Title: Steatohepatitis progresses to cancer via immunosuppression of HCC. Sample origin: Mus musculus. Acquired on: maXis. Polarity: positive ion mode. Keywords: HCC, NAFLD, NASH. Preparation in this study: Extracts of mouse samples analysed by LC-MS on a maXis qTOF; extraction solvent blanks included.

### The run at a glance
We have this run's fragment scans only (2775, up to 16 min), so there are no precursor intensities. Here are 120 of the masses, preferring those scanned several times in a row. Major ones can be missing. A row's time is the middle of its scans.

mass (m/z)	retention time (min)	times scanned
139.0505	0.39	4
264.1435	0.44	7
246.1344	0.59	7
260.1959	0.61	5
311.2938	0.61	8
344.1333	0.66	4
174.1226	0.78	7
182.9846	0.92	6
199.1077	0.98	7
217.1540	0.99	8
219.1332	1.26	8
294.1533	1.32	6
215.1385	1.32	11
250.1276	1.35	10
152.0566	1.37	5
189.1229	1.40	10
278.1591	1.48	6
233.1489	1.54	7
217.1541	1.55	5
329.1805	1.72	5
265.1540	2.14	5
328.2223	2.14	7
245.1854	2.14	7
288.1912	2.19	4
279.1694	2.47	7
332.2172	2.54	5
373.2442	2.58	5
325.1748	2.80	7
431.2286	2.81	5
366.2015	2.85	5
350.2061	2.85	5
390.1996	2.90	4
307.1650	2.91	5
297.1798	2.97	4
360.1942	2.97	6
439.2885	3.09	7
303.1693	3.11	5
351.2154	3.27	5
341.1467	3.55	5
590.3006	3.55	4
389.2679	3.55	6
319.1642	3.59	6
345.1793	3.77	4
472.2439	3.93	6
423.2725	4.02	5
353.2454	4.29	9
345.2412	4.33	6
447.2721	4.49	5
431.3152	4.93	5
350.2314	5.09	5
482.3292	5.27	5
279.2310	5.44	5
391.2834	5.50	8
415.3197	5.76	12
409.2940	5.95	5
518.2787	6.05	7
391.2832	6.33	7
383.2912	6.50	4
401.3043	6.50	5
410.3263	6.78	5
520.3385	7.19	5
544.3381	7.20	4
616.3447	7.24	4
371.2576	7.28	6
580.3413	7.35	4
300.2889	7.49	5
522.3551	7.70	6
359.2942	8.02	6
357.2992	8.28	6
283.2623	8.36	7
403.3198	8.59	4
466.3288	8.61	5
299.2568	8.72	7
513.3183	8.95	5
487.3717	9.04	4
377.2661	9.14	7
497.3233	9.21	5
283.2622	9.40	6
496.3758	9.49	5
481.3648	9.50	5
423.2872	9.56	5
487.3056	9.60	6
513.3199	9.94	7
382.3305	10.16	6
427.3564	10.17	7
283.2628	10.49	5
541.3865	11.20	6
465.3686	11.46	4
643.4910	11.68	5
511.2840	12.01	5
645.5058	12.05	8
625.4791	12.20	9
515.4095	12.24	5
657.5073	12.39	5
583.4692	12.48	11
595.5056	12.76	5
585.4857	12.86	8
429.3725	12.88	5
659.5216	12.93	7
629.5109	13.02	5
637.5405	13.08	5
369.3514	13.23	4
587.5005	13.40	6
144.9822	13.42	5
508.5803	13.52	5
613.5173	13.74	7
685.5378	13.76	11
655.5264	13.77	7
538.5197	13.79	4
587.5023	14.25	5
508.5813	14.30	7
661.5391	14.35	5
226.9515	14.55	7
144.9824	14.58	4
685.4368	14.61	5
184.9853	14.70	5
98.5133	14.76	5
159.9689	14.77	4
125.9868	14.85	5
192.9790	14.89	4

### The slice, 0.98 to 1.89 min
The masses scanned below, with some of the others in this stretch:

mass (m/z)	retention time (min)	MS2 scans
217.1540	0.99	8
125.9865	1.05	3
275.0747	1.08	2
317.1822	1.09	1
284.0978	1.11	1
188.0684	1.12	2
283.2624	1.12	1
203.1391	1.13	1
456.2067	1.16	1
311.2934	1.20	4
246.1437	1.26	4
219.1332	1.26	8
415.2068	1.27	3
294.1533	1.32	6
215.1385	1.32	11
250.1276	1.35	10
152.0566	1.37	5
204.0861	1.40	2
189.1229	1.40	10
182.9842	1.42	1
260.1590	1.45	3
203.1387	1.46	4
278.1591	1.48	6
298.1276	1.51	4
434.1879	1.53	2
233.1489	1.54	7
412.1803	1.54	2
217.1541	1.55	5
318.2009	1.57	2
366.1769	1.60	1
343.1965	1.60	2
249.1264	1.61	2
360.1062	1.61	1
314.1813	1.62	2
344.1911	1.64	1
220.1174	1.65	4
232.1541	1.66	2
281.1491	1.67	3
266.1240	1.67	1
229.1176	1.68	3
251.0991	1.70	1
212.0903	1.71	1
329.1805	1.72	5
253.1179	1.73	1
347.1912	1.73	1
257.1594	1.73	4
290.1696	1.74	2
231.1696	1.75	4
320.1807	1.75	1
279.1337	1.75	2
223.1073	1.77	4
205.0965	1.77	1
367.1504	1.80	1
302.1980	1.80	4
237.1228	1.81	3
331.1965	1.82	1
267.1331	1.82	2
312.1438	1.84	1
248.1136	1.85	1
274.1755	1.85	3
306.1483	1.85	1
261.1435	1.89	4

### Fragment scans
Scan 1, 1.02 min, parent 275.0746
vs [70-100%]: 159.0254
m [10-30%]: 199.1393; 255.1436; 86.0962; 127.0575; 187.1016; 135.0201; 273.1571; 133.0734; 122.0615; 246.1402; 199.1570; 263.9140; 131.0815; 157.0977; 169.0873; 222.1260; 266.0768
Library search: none. No formula scored well.

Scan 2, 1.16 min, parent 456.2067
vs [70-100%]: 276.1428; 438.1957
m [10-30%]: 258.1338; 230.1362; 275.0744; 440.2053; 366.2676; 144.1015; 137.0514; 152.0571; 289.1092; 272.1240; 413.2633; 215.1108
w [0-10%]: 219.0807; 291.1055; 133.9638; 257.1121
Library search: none. No formula scored well. Precursor loses H2O to 438.1957, C6H12O6 to 276.1428.

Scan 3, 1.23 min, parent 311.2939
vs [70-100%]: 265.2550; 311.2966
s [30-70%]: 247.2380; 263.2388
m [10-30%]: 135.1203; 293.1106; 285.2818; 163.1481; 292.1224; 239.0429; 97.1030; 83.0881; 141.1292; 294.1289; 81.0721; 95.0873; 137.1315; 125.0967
Ion formula C20H39O2+; adduct and structure open. Much of the strong signal is not assigned to this ion.

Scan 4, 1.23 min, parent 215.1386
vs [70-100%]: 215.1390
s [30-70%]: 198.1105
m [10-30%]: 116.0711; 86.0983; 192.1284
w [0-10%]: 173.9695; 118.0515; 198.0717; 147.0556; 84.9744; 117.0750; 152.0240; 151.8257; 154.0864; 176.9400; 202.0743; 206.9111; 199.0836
Best ion formula, uncertain: C10H19N2O3+.

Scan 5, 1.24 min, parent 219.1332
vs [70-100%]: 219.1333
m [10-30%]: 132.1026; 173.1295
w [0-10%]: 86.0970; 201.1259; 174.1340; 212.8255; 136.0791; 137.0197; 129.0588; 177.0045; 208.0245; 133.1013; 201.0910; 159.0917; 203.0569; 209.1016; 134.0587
[M+H]+ of C9H18N2O4; a weak lead is Serylleucine, CC(C)CC(NC(=O)C(N)CO)C(=O)O or something close to it. Likely class: Carboxylic acids and derivatives. This scan alone may not settle the call.
Peak formulas, by exact mass:
  86.0970 C5H12N+
  132.1026 C6H14NO2+ (loss of C3H5NO2)
  173.1295 C8H17N2O2+ (loss of CH2O2)
  219.1333 C9H19N2O4+ precursor
Structure candidates for C9H18N2O4 [M+H]+, most likely first:
  Serylleucine, CC(C)CC(NC(=O)C(N)CO)C(=O)O 0.20
  CC(C)CC(NC(=O)C(O)CN)C(=O)O 0.04
  none of these 0.76

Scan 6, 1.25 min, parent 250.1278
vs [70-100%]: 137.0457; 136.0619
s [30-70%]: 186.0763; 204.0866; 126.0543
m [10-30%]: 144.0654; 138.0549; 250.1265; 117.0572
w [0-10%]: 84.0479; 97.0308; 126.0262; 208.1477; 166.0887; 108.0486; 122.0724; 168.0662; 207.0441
Ion formula C10H20NO6+; adduct and structure open. Likely class: Organooxygen compounds. This scan alone may not settle the call.
Peak formulas, by exact mass:
  117.0572 C8H7N+•
  126.0543 C6H8NO2+
  138.0549 C7H8NO2+
  144.0654 C6H10NO3+
  168.0662 C8H10NO3+
  186.0763 C8H12NO4+
  204.0866 C8H14NO5+ (loss of C2H6O)
  250.1265 C10H20NO6+ precursor

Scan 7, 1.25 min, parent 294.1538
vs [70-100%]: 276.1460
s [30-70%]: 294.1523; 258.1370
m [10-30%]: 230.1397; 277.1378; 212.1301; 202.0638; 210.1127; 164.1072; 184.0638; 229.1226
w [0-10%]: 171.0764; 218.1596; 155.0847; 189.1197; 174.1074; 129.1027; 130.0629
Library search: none. No formula scored well. Precursor loses CH2O2 + H2O to 230.1397. Fragments with one fitting formula: 171.0764 C7H11N2O3+, 129.1027 C6H13N2O+.

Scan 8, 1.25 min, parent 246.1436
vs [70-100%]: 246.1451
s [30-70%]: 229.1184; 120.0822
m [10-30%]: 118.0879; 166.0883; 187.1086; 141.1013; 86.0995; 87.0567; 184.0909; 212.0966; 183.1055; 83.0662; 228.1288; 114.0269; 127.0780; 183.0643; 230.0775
Ion formula C10H20N3O4+; adduct and structure open. This scan alone may not settle the call.

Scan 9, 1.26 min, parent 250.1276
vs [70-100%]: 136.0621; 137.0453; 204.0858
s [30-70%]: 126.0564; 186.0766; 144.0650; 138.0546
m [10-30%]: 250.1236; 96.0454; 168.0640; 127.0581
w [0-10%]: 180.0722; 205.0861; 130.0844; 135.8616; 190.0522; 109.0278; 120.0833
Ion formula C10H20NO6+; adduct and structure open. Likely class: Organooxygen compounds. This scan alone may not settle the call.
Peak formulas, by exact mass:
  96.0454 C5H6NO+
  109.0278 C6H5O2+
  137.0453 C4H9O5+
  138.0546 C7H8NO2+
  144.0650 C6H10NO3+
  186.0766 C8H12NO4+
  204.0858 C8H14NO5+ (loss of C2H6O)

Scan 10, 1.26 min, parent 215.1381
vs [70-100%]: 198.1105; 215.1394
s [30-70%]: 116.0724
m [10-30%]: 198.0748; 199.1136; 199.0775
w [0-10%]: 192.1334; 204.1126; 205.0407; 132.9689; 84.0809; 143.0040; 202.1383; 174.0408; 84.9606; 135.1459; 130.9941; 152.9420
Ion formula C10H19N2O3+; adduct and structure open. This scan alone may not settle the call.

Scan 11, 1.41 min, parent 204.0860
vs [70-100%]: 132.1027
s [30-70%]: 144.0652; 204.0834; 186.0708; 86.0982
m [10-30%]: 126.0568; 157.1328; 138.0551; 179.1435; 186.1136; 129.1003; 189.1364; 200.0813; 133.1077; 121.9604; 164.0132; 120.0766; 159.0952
Ion formula C8H14NO5+; adduct and structure open. May be an in-source fragment.

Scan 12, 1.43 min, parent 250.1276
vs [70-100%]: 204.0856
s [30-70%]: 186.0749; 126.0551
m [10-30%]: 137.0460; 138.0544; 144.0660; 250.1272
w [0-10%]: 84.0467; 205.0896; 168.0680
Tentatively CCOC1OC(CO)C(O)C(O)C1NC(C)=O (C10H19NO6, [M+H]+). This scan alone may not settle the call.
Peak formulas, by exact mass:
  126.0551 C6H8NO2+
  138.0544 C7H8NO2+
  144.0660 C6H10NO3+
  204.0856 C8H14NO5+ (loss of C2H6O)
  250.1272 C10H20NO6+ precursor
Structure candidates for C10H19NO6 [M+H]+, most likely first:
  CCOC1OC(CO)C(O)C(O)C1NC(C)=O 0.61
  COC1OC(CO)C(O)C(OC)C1NC(C)=O 0.03
  none of these 0.36

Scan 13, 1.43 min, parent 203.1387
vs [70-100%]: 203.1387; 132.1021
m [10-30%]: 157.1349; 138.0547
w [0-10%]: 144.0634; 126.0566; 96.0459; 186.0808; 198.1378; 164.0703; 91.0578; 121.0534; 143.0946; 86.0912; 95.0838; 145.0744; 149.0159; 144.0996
Ion C9H19N2O3+, likely [M+H]+ of C9H18N2O3; structure open.
Peak formulas, by exact mass:
  132.1021 C6H14NO2+ (loss of C3H5NO)
  203.1387 C9H19N2O3+ precursor
Structure candidates for C9H18N2O3 [M+H]+, most likely first:
  Ala-Ile, CCC(C)C(NC(=O)C(C)N)C(=O)O 0.09
  Ala-Leu, CC(C)CC(NC(=O)C(C)N)C(=O)O 0.04
  none of these 0.87

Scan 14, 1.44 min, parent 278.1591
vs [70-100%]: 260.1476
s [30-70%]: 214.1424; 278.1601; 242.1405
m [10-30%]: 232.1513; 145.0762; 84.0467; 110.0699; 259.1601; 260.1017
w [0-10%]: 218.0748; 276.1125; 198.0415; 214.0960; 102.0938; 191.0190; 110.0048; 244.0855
Ion formula C12H24NO6+; adduct and structure open. This scan alone may not settle the call.

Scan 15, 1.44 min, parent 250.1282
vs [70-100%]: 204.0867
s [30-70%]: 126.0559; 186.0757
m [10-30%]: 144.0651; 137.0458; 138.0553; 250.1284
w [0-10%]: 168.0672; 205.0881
Tentatively CCOC1OC(CO)C(O)C(O)C1NC(C)=O (C10H19NO6, [M+H]+). Likely class: Organooxygen compounds.
Peak formulas, by exact mass:
  126.0559 C6H8NO2+
  138.0553 C7H8NO2+
  144.0651 C6H10NO3+
  186.0757 C8H12NO4+
  204.0867 C8H14NO5+ (loss of C2H6O)
  250.1284 C10H20NO6+ precursor
Structure candidates for C10H19NO6 [M+H]+, most likely first:
  CCOC1OC(CO)C(O)C(O)C1NC(C)=O 0.61
  none of these 0.39

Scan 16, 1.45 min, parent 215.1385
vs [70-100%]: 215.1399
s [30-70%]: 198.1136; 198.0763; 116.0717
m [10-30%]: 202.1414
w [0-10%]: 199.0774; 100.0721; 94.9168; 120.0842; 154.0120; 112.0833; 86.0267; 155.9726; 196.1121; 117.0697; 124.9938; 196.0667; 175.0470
Ion formula C10H19N2O3+; adduct and structure open. This scan alone may not settle the call.

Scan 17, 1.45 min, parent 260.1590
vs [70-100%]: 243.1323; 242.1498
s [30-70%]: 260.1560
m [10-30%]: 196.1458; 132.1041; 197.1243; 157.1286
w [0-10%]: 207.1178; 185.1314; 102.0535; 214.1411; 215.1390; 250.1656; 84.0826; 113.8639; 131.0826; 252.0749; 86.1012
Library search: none. No formula scored well. Precursor loses NH3 to 243.1323, H2O to 242.1498.

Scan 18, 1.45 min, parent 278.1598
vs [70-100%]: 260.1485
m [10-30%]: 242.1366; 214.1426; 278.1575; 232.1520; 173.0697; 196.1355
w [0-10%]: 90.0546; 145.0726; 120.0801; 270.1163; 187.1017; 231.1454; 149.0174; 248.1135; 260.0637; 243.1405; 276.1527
Ion C12H24NO6+, likely [M+H]+ of C12H23NO6; structure open. This scan alone may not settle the call.
Peak formulas, by exact mass:
  90.0546 C3H8NO2+
  120.0801 C8H10N+
  248.1135 C10H18NO6+ (loss of C2H6)
  260.1485 C12H22NO5+ (loss of H2O)
  278.1575 C12H24NO6+ precursor

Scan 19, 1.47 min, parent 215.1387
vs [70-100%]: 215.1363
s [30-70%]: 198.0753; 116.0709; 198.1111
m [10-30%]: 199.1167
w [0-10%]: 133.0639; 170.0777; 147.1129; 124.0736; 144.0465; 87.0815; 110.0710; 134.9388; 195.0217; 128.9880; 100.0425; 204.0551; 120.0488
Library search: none. No formula scored well. Fragments with one fitting formula: 147.1129 C6H15N2O2+, 116.0709 C5H10NO2+, 87.0815 C5H11O+.

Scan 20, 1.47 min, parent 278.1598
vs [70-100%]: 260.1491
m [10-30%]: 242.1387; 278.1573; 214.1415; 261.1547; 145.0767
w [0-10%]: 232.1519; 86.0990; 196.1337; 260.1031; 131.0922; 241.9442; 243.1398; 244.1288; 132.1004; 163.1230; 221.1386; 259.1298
Best ion formula, uncertain: C12H24NO6+. This scan alone may not settle the call.
Peak formulas, by exact mass:
  196.1337 C11H18NO2+
  221.1386 C10H21O5+ (loss of C2H3NO)
  242.1387 C12H20NO4+ (loss of 2 H2O)
  260.1491 C12H22NO5+ (loss of H2O)
  278.1573 C12H24NO6+ precursor
Structure candidates for C12H23NO6 [M+H]+, most likely first:
  O=C(O)CCCCCN1CC(O)C(O)C(O)C1CO 0.10
  OCC(O)CC(O)C1CCC2C(O)C(O)C(CO)N12 0.04
  none of these 0.86

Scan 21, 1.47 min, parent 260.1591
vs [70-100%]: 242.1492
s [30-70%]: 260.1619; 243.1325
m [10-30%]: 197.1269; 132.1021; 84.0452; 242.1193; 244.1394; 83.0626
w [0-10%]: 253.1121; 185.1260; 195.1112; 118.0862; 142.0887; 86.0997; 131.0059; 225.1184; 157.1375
Best ion formula, uncertain: C11H22N3O4+.
Peak formulas, by exact mass:
  84.0452 C4H6NO+
  118.0862 C5H12NO2+
  132.1021 C6H14NO2+
  242.1492 C11H20N3O3+ (loss of H2O)
  260.1619 C11H22N3O4+ precursor
Structure candidates, most likely first:
  Pyroglutamylleucine, CC(C)CC(NC(=O)C1CCC(=O)N1)C(=O)O as [M+NH4]+ 0.14
  NC(C=O)CCCCNC(=O)CCC(N)C(=O)O as [M+H]+ 0.03
  none of these 0.83

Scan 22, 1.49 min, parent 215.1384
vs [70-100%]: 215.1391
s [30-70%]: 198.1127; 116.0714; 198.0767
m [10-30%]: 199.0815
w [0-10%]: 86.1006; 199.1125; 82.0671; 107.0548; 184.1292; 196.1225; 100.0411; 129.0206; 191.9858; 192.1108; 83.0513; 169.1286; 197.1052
Ion C10H19N2O3+, likely [M+H]+ of C10H18N2O3; structure open. This scan alone may not settle the call.
Peak formulas, by exact mass:
  116.0714 C5H10NO2+ (loss of C5H9NO)
  198.1127 C10H16NO3+ (loss of NH3)
  215.1391 C10H19N2O3+ precursor

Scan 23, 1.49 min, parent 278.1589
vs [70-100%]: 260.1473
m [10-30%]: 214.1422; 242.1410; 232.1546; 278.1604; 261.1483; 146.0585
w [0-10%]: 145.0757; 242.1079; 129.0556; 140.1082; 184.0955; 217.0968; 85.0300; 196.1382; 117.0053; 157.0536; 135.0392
Best ion formula, uncertain: C12H24NO6+. This scan alone may not settle the call.

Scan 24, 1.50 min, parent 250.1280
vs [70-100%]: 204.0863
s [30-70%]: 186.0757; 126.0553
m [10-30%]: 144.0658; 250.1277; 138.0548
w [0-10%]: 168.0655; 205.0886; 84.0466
Tentatively CCOC1OC(CO)C(O)C(O)C1NC(C)=O (C10H19NO6, [M+H]+).
Peak formulas, by exact mass:
  126.0553 C6H8NO2+
  138.0548 C7H8NO2+
  144.0658 C6H10NO3+
  168.0655 C8H10NO3+
  186.0757 C8H12NO4+
  204.0863 C8H14NO5+ (loss of C2H6O)
  250.1277 C10H20NO6+ precursor
Structure candidates for C10H19NO6 [M+H]+, most likely first:
  CCOC1OC(CO)C(O)C(O)C1NC(C)=O 0.62
  none of these 0.38

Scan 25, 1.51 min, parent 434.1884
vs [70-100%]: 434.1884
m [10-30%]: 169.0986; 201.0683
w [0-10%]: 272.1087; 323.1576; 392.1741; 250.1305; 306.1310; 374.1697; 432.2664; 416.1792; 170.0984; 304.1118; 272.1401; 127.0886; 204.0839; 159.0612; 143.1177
Ion C17H32N5O4S2+, likely [M+H]+ of C17H31N5O4S2; structure open. This scan alone may not settle the call.
Peak formulas, by exact mass:
  143.1177 C7H15N2O+
  204.0839 C12H14NS+
  272.1087 C8H22N3O3S2+
  306.1310 C12H24N3O2S2+
  323.1576 C12H27N4O2S2+
  416.1792 C17H30N5O3S2+ (loss of H2O)
  434.1884 C17H32N5O4S2+ precursor

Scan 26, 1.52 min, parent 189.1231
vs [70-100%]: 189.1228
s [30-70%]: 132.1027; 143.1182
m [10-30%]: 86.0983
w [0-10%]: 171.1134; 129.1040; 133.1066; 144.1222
Ion formula C8H17N2O3+; adduct and structure open. This scan alone may not settle the call.
Peak formulas, by exact mass:
  132.1027 C6H14NO2+ (loss of C2H3NO)
  143.1182 C7H15N2O+ (loss of CH2O2)
  171.1134 C8H15N2O2+ (loss of H2O)
  189.1228 C8H17N2O3+ precursor

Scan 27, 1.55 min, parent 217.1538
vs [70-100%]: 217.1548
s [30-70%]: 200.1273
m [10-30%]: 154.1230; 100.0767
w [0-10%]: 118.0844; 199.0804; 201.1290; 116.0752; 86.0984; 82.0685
Ion C10H21N2O3+, likely [M+H]+ of C10H20N2O3; structure open.
Peak formulas, by exact mass:
  100.0767 C5H10NO+
  154.1230 C9H16NO+ (loss of CH5NO2)
  200.1273 C10H18NO3+ (loss of NH3)
  217.1548 C10H21N2O3+ precursor
Structure candidates for C10H20N2O3 [M+H]+, most likely first:
  2-(5-aminopentanoylamino)-3-methylbutanoic acid, CC(C)C(NC(=O)CCCCN)C(=O)O 0.14
  none of these 0.86

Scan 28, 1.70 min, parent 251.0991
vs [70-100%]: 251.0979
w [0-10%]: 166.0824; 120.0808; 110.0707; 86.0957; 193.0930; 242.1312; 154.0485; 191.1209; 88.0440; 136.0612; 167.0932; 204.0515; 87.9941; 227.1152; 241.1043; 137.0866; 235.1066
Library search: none. No formula scored well. Fragments with one fitting formula: 120.0808 C8H10N+, 110.0707 C5H8N3+, 86.0957 C5H12N+.

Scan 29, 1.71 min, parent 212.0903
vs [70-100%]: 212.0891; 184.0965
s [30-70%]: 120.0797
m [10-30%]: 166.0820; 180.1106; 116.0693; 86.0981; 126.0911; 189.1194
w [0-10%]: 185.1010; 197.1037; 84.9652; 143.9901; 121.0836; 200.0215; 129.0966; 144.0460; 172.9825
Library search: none. No formula scored well. Precursor loses CO to 184.0965, C3H2O3 to 126.0911.

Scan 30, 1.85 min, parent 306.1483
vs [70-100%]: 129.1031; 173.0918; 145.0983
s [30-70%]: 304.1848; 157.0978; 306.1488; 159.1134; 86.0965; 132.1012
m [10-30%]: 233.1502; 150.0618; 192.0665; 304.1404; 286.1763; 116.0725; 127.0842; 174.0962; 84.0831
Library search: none. No formula scored well. Fragments with one fitting formula: 173.0918 C7H13N2O3+, 129.1031 C6H13N2O+, 86.0965 C5H12N+.

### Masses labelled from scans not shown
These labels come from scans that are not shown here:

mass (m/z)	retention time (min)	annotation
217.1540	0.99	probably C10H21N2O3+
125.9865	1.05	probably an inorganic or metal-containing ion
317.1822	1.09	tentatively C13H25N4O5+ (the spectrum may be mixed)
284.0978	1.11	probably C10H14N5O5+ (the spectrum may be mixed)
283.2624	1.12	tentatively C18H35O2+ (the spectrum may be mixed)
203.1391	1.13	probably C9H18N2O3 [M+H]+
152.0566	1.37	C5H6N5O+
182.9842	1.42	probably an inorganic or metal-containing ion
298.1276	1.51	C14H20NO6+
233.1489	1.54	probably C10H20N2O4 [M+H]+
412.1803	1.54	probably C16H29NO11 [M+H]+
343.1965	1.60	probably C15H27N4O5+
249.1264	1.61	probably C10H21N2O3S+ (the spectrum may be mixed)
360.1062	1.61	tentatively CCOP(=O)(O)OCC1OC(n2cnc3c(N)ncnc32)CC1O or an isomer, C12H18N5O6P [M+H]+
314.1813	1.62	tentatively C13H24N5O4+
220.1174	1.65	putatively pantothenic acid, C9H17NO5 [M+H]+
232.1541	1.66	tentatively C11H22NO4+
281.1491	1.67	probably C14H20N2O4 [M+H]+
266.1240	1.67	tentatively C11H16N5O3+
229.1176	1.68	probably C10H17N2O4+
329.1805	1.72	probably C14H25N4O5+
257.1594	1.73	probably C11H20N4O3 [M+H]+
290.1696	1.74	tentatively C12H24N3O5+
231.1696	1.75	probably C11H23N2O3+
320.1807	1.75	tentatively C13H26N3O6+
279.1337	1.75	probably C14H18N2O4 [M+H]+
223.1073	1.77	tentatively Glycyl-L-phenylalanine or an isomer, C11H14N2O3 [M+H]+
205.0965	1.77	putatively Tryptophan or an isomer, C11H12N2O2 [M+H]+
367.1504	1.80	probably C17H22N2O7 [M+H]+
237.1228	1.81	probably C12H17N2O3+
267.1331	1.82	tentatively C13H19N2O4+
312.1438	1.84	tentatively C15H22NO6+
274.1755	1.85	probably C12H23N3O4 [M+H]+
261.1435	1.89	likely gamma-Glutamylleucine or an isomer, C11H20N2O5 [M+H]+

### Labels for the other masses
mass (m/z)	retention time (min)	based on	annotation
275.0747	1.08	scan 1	not assigned
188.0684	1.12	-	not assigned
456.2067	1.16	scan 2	not assigned
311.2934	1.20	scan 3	probably C20H39O2+ (the spectrum may be mixed)
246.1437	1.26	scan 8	probably C10H20N3O4+
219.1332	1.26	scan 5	tentatively Serylleucine or an isomer, C9H18N2O4 [M+H]+
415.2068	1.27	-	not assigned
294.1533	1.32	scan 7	not assigned
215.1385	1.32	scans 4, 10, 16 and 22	probably C10H18N2O3 [M+H]+
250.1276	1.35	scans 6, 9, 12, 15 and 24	tentatively CCOC1OC(CO)C(O)C(O)C1NC(C)=O, C10H19NO6 [M+H]+
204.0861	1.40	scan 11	probably C8H14NO5+
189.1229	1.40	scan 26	probably C8H17N2O3+
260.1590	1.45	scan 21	tentatively C11H22N3O4+
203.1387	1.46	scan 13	probably C9H18N2O3 [M+H]+
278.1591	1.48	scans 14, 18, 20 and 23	probably C12H23NO6 [M+H]+
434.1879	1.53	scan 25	probably C17H31N5O4S2 [M+H]+
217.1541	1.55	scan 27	probably C10H20N2O3 [M+H]+
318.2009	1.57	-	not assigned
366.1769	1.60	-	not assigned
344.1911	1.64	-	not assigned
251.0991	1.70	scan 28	not assigned
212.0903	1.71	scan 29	not assigned
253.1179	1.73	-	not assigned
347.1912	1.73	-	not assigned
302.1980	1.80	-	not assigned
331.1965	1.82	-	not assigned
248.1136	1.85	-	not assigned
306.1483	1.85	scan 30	not assigned